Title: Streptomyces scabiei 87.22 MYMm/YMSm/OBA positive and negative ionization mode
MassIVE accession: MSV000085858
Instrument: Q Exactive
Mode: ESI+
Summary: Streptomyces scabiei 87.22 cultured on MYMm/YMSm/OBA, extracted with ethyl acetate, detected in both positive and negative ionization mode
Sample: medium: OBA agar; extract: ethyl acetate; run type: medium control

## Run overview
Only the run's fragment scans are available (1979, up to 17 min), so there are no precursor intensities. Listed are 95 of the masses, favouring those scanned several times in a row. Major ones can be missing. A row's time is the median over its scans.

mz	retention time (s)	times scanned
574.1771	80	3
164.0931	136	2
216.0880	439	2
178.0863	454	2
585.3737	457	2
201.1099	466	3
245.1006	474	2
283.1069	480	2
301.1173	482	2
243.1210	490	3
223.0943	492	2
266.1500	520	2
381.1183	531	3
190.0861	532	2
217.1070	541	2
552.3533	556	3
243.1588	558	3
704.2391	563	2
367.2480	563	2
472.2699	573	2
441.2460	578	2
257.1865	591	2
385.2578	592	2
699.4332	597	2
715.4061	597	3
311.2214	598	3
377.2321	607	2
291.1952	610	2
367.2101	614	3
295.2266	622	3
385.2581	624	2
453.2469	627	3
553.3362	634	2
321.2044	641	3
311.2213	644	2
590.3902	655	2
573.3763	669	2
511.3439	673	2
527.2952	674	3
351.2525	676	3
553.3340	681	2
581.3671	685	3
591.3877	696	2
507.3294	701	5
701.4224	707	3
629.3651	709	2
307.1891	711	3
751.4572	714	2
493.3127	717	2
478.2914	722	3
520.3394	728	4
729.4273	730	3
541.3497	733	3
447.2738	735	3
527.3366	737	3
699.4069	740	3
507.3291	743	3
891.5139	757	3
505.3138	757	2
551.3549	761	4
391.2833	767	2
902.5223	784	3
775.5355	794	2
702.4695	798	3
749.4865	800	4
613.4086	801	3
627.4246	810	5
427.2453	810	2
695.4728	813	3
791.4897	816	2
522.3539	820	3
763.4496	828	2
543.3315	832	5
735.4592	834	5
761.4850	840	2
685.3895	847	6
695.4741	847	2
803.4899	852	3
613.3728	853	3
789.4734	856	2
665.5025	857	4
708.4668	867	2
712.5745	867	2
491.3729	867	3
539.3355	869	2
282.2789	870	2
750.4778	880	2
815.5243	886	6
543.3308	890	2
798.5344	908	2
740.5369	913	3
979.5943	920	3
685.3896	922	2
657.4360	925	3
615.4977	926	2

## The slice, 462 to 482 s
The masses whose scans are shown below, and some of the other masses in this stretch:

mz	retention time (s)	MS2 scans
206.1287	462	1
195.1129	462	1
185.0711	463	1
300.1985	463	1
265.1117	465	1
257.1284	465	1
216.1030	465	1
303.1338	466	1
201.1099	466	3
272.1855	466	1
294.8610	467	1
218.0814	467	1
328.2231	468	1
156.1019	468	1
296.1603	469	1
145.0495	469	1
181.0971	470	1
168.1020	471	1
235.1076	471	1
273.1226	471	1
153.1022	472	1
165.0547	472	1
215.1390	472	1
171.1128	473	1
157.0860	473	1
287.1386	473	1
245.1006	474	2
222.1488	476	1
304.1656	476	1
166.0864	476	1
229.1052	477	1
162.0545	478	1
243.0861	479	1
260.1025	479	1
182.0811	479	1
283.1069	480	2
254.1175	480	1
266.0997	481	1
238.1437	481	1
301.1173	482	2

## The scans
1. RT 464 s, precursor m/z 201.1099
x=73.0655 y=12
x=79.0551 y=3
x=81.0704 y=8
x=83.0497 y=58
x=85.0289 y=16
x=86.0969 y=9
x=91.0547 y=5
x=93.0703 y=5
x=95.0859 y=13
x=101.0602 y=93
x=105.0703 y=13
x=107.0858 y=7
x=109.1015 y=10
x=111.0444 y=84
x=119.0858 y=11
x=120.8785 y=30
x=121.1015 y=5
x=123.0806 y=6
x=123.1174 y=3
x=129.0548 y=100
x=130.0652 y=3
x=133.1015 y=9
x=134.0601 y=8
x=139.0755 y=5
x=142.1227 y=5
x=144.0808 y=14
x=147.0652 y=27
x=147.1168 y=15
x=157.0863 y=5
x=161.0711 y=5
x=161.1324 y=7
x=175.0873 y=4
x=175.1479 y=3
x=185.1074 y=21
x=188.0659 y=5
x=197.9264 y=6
Possibly a dimer of the ion at 101.0602. Fragments with one fitting formula: 157.0863 C8H13O3+, 129.0548 C6H9O3+. No formula scored well. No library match.

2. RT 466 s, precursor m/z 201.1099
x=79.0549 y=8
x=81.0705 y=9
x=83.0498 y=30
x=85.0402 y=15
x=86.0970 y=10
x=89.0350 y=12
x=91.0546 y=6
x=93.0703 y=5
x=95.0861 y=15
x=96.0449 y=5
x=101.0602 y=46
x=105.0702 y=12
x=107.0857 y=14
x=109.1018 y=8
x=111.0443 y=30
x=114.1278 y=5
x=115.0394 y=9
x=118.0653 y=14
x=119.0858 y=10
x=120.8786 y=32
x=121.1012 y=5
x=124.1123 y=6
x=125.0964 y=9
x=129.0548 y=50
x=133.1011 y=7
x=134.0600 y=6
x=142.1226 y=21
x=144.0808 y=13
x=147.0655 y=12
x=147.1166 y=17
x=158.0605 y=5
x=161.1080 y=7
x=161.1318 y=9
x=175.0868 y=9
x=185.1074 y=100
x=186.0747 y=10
Fragments with one fitting formula: 129.0548 C6H9O3+, 124.1123 C8H14N+, 118.0653 C8H8N+. No formula scored well. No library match.

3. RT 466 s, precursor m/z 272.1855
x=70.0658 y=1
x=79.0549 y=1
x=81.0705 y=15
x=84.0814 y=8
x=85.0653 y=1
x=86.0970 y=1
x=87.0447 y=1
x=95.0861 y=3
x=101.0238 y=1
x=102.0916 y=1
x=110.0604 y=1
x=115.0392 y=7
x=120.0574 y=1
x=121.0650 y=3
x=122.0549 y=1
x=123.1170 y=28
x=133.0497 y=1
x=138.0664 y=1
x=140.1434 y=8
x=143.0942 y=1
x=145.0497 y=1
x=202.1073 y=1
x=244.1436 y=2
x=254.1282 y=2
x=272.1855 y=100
[M+H]+ of C14H25NO4; a weak lead is COC(=O)CCC(=O)OC1CC(C)(C)NC(C)(C)C1 or something close to it.
Assigned peaks: 272.1855 = precursor | 202.1073 = C9H16NO4+ | 140.1434 = C9H18N+ | 133.0497 = C5H9O4+ | 123.1170 = C9H15+ | 121.0650 = C8H9O+ | 115.0392 = C5H7O3+ | 102.0916 = C5H12NO+ | 95.0861 = C7H11+ | 84.0814 = C5H10N+ | 81.0705 = C6H9+ | 79.0549 = C6H7+ | 70.0658 = C4H8N+
Structure candidates for C14H25NO4 [M+H]+, most likely first: COC(=O)CCC(=O)OC1CC(C)(C)NC(C)(C)C1: 0.38 | CC1(C)CC(OC(=O)CCCC(=O)O)CC(C)(C)N1: 0.37 | something else: 0.25

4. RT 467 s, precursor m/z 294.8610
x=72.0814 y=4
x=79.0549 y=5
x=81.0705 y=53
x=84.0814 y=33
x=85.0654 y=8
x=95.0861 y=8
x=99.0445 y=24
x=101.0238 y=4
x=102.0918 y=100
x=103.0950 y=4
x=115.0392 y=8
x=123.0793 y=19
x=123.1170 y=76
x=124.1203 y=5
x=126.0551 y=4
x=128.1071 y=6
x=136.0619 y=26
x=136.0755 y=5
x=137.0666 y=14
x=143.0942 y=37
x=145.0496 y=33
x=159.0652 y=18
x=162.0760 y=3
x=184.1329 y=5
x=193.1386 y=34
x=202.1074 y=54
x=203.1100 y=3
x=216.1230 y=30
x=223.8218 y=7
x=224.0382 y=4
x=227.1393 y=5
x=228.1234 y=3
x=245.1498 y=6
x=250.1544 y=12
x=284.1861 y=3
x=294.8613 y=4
Fragments with one fitting formula: 85.0654 C5H9O+, 84.0814 C5H10N+, 81.0705 C6H9+. No formula scored well. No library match.

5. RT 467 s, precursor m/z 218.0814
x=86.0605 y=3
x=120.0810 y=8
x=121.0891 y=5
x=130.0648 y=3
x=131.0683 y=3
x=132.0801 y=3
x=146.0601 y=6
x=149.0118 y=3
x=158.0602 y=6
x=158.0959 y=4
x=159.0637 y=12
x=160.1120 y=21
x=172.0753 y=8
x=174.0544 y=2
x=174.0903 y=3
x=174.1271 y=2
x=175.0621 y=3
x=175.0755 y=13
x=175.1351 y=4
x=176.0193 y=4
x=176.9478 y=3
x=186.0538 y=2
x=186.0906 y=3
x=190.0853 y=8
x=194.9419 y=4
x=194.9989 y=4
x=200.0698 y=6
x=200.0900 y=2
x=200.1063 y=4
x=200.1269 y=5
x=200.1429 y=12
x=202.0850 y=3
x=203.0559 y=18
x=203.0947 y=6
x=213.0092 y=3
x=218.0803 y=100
Likely formula C12H11NO3 ([M+H]+, ion C12H12NO3+).

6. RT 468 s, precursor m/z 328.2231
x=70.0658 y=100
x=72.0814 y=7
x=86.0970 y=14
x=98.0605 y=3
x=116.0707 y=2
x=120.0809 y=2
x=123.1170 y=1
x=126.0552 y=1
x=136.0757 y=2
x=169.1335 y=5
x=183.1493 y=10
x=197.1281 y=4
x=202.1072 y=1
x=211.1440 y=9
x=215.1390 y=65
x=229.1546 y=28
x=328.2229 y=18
Likely formula C16H29N3O4 ([M+H]+, ion C16H30N3O4+).
Assigned peaks: 328.2229 = precursor | 229.1546 = C11H21N2O3+ | 215.1390 = C10H19N2O3+ | 211.1440 = C11H19N2O2+ | 197.1281 = C10H17N2O2+ | 183.1493 = C10H19N2O+ | 169.1335 = C9H17N2O+ | 86.0970 = C5H12N+ | 72.0814 = C4H10N+ | 70.0658 = C4H8N+
Structure candidates for C16H29N3O4 [M+H]+, most likely first: Ile-Pro-Val, CCC(C)C(N)C(=O)N1CCCC1C(=O)NC(C(=O)O)C(C)C: 0.28 | Leu-Pro-Val, CC(C)CC(N)C(=O)N1CCCC1C(=O)NC(C(=O)O)C(C)C: 0.10 | CCC(C)C(NC(=O)C1CCCN1C(=O)C(N)C(C)C)C(=O)O: 0.03 | something else: 0.59

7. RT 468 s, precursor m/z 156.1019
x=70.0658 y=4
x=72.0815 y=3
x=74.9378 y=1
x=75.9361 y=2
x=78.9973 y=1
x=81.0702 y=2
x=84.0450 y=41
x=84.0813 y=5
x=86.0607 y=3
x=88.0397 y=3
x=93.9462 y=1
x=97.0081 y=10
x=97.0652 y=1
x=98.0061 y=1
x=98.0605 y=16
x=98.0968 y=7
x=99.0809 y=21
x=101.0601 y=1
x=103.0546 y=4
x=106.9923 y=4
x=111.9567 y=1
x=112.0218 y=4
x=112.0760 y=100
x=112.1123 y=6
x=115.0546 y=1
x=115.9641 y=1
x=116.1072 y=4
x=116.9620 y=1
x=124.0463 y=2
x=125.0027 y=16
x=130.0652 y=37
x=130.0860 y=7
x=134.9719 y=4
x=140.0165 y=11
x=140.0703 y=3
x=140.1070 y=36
Ion formula C8H14NO2+; adduct and structure open.
Assigned peaks: 130.0860 = C6H12NO2+ | 112.1123 = C7H14N+ | 112.0760 = C6H10NO+ | 99.0809 = C6H11O+ | 98.0968 = C6H12N+ | 98.0605 = C5H8NO+ | 84.0813 = C5H10N+ | 84.0450 = C4H6NO+

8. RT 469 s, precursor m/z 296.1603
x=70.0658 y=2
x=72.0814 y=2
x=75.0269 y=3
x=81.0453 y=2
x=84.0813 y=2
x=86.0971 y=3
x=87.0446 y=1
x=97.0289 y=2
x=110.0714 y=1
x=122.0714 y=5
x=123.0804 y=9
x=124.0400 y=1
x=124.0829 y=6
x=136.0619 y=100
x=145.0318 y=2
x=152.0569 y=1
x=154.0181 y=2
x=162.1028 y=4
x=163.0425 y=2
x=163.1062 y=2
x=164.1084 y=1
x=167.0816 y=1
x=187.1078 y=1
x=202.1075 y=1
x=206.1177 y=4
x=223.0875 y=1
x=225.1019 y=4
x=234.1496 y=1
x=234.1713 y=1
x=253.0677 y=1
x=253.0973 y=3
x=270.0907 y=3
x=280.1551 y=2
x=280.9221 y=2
Tentative composition C14H22N3O4+.

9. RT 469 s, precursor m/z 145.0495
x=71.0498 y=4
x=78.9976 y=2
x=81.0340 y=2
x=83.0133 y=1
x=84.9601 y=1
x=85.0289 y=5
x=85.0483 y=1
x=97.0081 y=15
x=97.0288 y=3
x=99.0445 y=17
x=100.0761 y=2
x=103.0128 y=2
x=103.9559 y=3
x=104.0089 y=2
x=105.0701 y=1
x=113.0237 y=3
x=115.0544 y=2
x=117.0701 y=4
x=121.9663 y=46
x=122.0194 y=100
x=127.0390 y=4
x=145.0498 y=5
Ion formula C6H9O4+; adduct and structure open. Much of the strong signal is not assigned to this ion.

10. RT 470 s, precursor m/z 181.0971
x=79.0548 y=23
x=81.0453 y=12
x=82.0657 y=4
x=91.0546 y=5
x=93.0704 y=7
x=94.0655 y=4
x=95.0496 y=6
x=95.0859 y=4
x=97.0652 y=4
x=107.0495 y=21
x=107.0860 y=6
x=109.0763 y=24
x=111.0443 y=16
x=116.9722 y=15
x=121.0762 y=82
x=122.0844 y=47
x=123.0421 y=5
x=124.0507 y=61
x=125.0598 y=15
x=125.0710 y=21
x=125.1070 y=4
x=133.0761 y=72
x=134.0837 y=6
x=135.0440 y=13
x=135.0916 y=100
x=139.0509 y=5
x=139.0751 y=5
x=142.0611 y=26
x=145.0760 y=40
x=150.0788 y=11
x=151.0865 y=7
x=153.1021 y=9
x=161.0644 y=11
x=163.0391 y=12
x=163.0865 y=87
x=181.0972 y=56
Ion formula C9H13N2O2+; adduct and structure open.
Assigned peaks: 181.0972 = precursor | 163.0865 = C9H11N2O+ | 153.1021 = C8H13N2O+ | 151.0865 = C8H11N2O+ | 150.0788 = C8H10N2O+• | 145.0760 = C9H9N2+ | 139.0751 = C8H11O2+ | 139.0509 = C6H7N2O2+ | 135.0916 = C8H11N2+ | 135.0440 = C8H7O2+ | 133.0761 = C8H9N2+ | 125.0710 = C6H9N2O+ | 125.0598 = C7H9O2+ | 122.0844 = C7H10N2+• | 121.0762 = C7H9N2+ | 111.0443 = C6H7O2+ | 109.0763 = C6H9N2+ | 107.0860 = C8H11+ | 107.0495 = C7H7O+ | 95.0496 = C6H7O+ | 93.0704 = C7H9+ | 91.0546 = C7H7+ | 82.0657 = C5H8N+ | 81.0453 = C4H5N2+ | 79.0548 = C6H7+

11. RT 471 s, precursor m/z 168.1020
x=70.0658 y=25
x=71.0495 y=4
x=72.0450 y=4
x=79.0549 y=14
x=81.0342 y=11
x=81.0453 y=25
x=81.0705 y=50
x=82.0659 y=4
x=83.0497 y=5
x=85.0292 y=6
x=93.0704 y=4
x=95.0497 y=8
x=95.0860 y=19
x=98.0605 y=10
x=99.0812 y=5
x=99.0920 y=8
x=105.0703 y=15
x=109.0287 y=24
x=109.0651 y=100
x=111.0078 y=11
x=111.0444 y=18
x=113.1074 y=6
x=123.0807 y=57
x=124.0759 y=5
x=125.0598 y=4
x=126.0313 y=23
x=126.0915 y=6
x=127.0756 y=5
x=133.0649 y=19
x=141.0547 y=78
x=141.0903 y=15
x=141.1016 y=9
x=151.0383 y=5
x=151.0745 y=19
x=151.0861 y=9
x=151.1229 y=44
Likely formula C9H13NO2 ([M+H]+, ion C9H14NO2+).
Assigned peaks: 133.0649 = C9H9O+ | 127.0756 = C7H11O2+ | 126.0915 = C7H12NO+ | 125.0598 = C7H9O2+ | 124.0759 = C7H10NO+ | 123.0807 = C8H11O+ | 111.0444 = C6H7O2+ | 109.0651 = C7H9O+ | 109.0287 = C6H5O2+ | 105.0703 = C8H9+ | 99.0812 = C6H11O+ | 98.0605 = C5H8NO+ | 95.0860 = C7H11+ | 95.0497 = C6H7O+ | 93.0704 = C7H9+ | 85.0292 = C4H5O2+ | 82.0659 = C5H8N+ | 81.0705 = C6H9+ | 81.0342 = C5H5O+ | 79.0549 = C6H7+ | 72.0450 = C3H6NO+ | 70.0658 = C4H8N+
Structure candidates for C9H13NO2 [M+H]+, most likely first: Azaspirodecanedione, O=C1CC2(CCCC2)CC(=O)N1: 0.33 | 4-hydroxy-4a,5,6,7,8,8a-hexahydro-1H-quinolin-2-one, O=C1C=C(O)C2CCCCC2N1: 0.05 | 1,2,4,4a,5,7,8,8a-octahydroisoquinoline-3,6-dione, O=C1CCC2CNC(=O)CC2C1: 0.03 | something else: 0.59

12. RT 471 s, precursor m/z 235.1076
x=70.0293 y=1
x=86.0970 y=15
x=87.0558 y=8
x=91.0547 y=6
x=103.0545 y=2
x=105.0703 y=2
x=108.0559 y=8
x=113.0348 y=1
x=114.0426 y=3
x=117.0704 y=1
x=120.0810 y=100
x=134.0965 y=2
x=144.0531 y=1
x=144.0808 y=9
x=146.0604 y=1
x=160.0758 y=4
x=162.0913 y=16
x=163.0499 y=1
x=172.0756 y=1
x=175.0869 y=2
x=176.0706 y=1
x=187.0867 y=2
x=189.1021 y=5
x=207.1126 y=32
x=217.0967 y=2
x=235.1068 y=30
[M+H]+ of C12H14N2O3; a weak lead is CYCLO(-PHE-SER), O=C1NC(Cc2ccccc2)C(=O)NC1CO or something close to it. Likely class: Carboxylic acids and derivatives.
Assigned peaks: 235.1068 = precursor | 207.1126 = C11H15N2O2+ | 189.1021 = C11H13N2O+ | 162.0913 = C10H12NO+ | 160.0758 = C10H10NO+ | 144.0808 = C10H10N+ | 120.0810 = C8H10N+ | 91.0547 = C7H7+ | 87.0558 = C3H7N2O+

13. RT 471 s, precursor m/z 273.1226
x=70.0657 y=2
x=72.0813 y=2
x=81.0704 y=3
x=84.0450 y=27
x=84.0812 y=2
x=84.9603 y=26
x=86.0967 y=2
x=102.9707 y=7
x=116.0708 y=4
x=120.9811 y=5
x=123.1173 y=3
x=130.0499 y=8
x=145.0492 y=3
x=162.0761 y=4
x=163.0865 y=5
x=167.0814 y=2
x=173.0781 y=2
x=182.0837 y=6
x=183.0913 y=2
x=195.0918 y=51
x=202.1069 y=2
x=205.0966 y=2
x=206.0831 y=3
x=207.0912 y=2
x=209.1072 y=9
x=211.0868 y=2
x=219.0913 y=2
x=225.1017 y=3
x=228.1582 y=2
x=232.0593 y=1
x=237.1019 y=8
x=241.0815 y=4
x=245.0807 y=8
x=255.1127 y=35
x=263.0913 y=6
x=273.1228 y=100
Likely formula C15H16N2O3 ([M+H]+, ion C15H17N2O3+). Likely class: Harmala alkaloids.
Assigned peaks: 273.1228 = precursor | 255.1127 = C15H15N2O2+ | 237.1019 = C15H13N2O+ | 211.0868 = C13H11N2O+ | 209.1072 = C14H13N2+ | 207.0912 = C14H11N2+ | 195.0918 = C13H11N2+ | 183.0913 = C12H11N2+ | 182.0837 = C12H10N2+• | 167.0814 = C8H11N2O2+ | 163.0865 = C9H11N2O+ | 130.0499 = C5H8NO3+ | 116.0708 = C5H10NO2+ | 84.0812 = C5H10N+ | 84.0450 = C4H6NO+ | 81.0704 = C6H9+
Structure candidates for C15H16N2O3 [M+H]+, most likely first: 4-(9H-Pyrido[3,4-b]indol-1-yl)-1,2,4-butanetriol, OCC(O)CC(O)c1nccc2c1[nH]c1ccccc12: 0.08 | OCC(O)C(O)Cc1nccc2c1[nH]c1ccccc12 (in silico): 0.03 | something else: 0.89

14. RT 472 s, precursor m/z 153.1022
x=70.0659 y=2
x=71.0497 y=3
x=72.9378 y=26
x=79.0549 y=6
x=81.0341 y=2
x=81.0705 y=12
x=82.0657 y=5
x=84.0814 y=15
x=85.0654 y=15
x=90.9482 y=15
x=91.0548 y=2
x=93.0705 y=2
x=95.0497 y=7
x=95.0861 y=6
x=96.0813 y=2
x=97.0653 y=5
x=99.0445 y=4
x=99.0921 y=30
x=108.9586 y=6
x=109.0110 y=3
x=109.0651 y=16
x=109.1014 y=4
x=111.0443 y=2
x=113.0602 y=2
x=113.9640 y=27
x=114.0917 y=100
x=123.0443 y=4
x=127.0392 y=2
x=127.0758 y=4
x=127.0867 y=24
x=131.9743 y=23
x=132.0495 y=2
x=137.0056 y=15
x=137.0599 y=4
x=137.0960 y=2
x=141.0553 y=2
Ion formula C8H13N2O+; adduct and structure open. This scan alone may not settle the call.
Assigned peaks: 127.0867 = C6H11N2O+ | 114.0917 = C6H12NO+ | 109.0651 = C7H9O+ | 99.0921 = C5H11N2+ | 97.0653 = C6H9O+ | 95.0861 = C7H11+ | 95.0497 = C6H7O+ | 85.0654 = C5H9O+ | 84.0814 = C5H10N+ | 82.0657 = C5H8N+ | 81.0705 = C6H9+ | 79.0549 = C6H7+

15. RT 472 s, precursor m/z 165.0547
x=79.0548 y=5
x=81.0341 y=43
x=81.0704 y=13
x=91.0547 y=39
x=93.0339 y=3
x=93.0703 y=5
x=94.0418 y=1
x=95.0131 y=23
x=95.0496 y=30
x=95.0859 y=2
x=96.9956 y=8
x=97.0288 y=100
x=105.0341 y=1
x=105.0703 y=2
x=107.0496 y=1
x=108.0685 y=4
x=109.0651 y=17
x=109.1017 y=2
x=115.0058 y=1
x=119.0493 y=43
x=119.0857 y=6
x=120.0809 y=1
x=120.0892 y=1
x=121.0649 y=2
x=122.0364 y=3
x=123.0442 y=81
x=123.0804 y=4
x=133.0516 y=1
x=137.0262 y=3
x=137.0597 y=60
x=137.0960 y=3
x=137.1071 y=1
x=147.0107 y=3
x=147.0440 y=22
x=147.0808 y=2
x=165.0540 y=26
Ion formula C9H9O3+; adduct and structure open.
Assigned peaks: 165.0540 = precursor | 147.0440 = C9H7O2+ | 137.0597 = C8H9O2+ | 123.0442 = C7H7O2+ | 119.0493 = C8H7O+ | 109.0651 = C7H9O+ | 97.0288 = C5H5O2+ | 95.0496 = C6H7O+ | 95.0131 = C5H3O2+ | 93.0703 = C7H9+ | 91.0547 = C7H7+ | 81.0704 = C6H9+ | 81.0341 = C5H5O+ | 79.0548 = C6H7+

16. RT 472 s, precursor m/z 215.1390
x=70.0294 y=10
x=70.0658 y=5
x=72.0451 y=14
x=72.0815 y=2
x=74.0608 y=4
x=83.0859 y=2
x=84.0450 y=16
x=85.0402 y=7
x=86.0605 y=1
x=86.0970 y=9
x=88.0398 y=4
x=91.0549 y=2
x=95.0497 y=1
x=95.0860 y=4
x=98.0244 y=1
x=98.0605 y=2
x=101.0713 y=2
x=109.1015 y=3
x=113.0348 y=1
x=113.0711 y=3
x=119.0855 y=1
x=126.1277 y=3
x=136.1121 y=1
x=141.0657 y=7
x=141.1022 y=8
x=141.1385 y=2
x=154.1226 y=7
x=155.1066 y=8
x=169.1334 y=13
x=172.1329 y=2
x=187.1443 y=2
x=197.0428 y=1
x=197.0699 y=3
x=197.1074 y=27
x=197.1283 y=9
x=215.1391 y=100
Likely formula C10H18N2O3 ([M+H]+, ion C10H19N2O3+).
Assigned peaks: 215.1391 = precursor | 197.1283 = C10H17N2O2+ | 187.1443 = C9H19N2O2+ | 172.1329 = C9H18NO2+ | 169.1334 = C9H17N2O+ | 155.1066 = C9H15O2+ | 154.1226 = C9H16NO+ | 141.1385 = C8H17N2+ | 141.1022 = C7H13N2O+ | 141.0657 = C6H9N2O2+ | 136.1121 = C9H14N+ | 126.1277 = C8H16N+ | 119.0855 = C9H11+ | 113.0711 = C5H9N2O+ | 113.0348 = C4H5N2O2+ | 109.1015 = C8H13+ | 101.0713 = C4H9N2O+ | 98.0605 = C5H8NO+ | 98.0244 = C4H4NO2+ | 95.0860 = C7H11+ | 95.0497 = C6H7O+ | 91.0549 = C7H7+ | 88.0398 = C3H6NO2+ | 86.0970 = C5H12N+ | 86.0605 = C4H8NO+ | 85.0402 = C3H5N2O+ | 84.0450 = C4H6NO+ | 83.0859 = C6H11+ | 74.0608 = C3H8NO+ | 72.0815 = C4H10N+ | 72.0451 = C3H6NO+ | 70.0658 = C4H8N+ | 70.0294 = C3H4NO+
Structure candidates for C10H18N2O3 [M+H]+, most likely first: CC(C)CC1NC(=O)C(C(C)O)NC1=O: 0.13 | Dethiobiotin, CC1NC(=O)NC1CCCCCC(=O)O: 0.06 | 3-butan-2-yl-6-(1-hydroxyethyl)piperazine-2,5-dione, CCC(C)C1NC(=O)C(C(C)O)NC1=O (in silico): 0.03 | something else: 0.78

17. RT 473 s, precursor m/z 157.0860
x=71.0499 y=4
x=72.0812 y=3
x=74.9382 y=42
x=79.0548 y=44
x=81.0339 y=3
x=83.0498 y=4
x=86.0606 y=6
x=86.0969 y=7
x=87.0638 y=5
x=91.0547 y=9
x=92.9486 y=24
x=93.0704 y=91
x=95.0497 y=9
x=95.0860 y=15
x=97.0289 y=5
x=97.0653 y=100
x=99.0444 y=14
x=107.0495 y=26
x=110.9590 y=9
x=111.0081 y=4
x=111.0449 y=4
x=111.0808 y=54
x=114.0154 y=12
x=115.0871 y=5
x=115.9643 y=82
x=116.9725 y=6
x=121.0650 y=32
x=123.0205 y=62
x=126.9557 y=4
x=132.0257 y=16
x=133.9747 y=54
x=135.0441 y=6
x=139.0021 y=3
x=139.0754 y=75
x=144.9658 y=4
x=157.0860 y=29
Tentative composition C8H13O3+. The call may need more than this one scan.
Assigned peaks: 157.0860 = precursor | 139.0754 = C8H11O2+ | 121.0650 = C8H9O+ | 111.0808 = C7H11O+ | 111.0449 = C6H7O2+ | 107.0495 = C7H7O+ | 99.0444 = C5H7O2+ | 97.0653 = C6H9O+ | 97.0289 = C5H5O2+ | 95.0860 = C7H11+ | 95.0497 = C6H7O+ | 93.0704 = C7H9+ | 91.0547 = C7H7+ | 79.0548 = C6H7+ | 71.0499 = C4H7O+
Structure candidates for C8H12O3 [M+H]+, most likely first: 4-(3-oxobutyl)oxolan-2-one, CC(=O)CCC1COC(=O)C1: 0.09 | 5-(3-oxobutyl)oxolan-2-one, CC(=O)CCC1CCC(=O)O1: 0.05 | 5,5-dimethyl-3,3a,6,6a-tetrahydrofuro[3,2-b]furan-2-one, CC1(C)CC2OC(=O)CC2O1: 0.04 | something else: 0.82

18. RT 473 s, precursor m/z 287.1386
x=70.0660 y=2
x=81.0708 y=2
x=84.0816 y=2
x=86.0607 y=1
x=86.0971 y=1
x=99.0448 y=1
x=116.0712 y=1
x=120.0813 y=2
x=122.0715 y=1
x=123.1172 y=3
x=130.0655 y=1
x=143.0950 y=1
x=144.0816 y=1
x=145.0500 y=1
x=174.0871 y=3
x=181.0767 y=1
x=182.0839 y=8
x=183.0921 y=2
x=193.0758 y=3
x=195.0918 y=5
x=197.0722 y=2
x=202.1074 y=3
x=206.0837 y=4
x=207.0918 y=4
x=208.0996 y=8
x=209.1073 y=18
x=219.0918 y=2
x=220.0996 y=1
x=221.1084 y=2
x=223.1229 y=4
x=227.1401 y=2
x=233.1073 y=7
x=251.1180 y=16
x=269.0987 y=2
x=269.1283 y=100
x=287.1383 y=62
Likely formula C16H18N2O3 ([M+H]+, ion C16H19N2O3+). Likely class: Harmala alkaloids.
Assigned peaks: 287.1383 = precursor | 269.1283 = C16H17N2O2+ | 251.1180 = C16H15N2O+ | 233.1073 = C16H13N2+ | 223.1229 = C15H15N2+ | 209.1073 = C14H13N2+ | 207.0918 = C14H11N2+ | 195.0918 = C13H11N2+
Structure candidates for C16H18N2O3 [M+H]+, most likely first: 5-(9H-pyrido[3,4-b]indol-1-yl)pentane-1,2,5-triol, OCC(O)CCC(O)c1nccc2c1[nH]c1ccccc12 (in silico): 0.07 | CC(C(O)CO)C(O)c1nccc2c1[nH]c1ccccc12 (in silico): 0.05 | OCC(O)C(O)CCc1nccc2c1[nH]c1ccccc12 (in silico): 0.03 | something else: 0.85

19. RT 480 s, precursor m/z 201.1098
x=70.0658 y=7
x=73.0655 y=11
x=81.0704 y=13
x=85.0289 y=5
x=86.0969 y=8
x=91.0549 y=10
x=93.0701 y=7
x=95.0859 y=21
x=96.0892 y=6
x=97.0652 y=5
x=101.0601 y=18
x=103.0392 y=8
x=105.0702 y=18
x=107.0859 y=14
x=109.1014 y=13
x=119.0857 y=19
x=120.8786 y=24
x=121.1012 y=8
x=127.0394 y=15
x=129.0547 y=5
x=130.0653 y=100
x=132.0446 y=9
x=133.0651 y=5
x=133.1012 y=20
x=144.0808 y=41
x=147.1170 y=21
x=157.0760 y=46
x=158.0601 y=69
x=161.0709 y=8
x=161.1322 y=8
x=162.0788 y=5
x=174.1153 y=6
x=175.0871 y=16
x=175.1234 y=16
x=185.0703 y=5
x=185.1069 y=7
Fragments with one fitting formula: 127.0394 C6H7O3+. No formula scored well. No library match.

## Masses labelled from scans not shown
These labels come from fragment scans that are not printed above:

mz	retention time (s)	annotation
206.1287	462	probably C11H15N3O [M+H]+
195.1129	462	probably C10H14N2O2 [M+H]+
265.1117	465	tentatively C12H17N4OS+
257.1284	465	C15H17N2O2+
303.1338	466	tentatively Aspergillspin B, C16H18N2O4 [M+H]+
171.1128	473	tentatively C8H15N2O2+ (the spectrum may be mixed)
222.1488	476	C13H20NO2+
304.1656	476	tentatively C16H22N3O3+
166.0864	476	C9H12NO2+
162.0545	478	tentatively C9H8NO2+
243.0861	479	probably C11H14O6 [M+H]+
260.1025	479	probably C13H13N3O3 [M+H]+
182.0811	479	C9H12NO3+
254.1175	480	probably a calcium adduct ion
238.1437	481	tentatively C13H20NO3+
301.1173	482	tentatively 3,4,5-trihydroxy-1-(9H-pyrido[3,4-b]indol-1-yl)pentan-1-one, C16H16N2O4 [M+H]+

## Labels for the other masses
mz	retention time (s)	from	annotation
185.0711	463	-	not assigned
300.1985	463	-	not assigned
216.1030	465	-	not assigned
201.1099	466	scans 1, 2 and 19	not assigned
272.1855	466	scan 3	tentatively COC(=O)CCC(=O)OC1CC(C)(C)NC(C)(C)C1 or an isomer, C14H25NO4 [M+H]+, usually a lab contaminant
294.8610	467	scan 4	not assigned
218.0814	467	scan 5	probably C12H11NO3 [M+H]+
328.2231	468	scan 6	probably C16H29N3O4 [M+H]+
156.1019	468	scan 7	C8H14NO2+
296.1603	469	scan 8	tentatively C14H22N3O4+
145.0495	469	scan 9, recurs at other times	probably C6H9O4+ (the spectrum may be mixed) (perhaps background, or a peak's tail)
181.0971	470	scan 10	C9H13N2O2+
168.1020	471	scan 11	probably C9H13NO2 [M+H]+
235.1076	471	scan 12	tentatively CYCLO(-PHE-SER) or an isomer, C12H14N2O3 [M+H]+
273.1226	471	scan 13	probably C15H16N2O3 [M+H]+
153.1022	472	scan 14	probably C8H13N2O+
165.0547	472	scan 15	C9H9O3+
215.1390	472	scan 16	probably C10H18N2O3 [M+H]+
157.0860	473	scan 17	tentatively C8H13O3+
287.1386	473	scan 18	probably C16H18N2O3 [M+H]+
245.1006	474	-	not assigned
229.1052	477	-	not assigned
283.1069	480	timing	probably [M+H-H2O]+ of the molecule that gives 301.1173 (C16H16N2O4)
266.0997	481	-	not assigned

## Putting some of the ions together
- At 482 s, 2 masses probably come from one molecule, tentatively 3,4,5-trihydroxy-1-(9H-pyrido[3,4-b]indol-1-yl)pentan-1-one (C16H16N2O4): 301.1173 [M+H]+ and 283.1069 [M+H-H2O]+.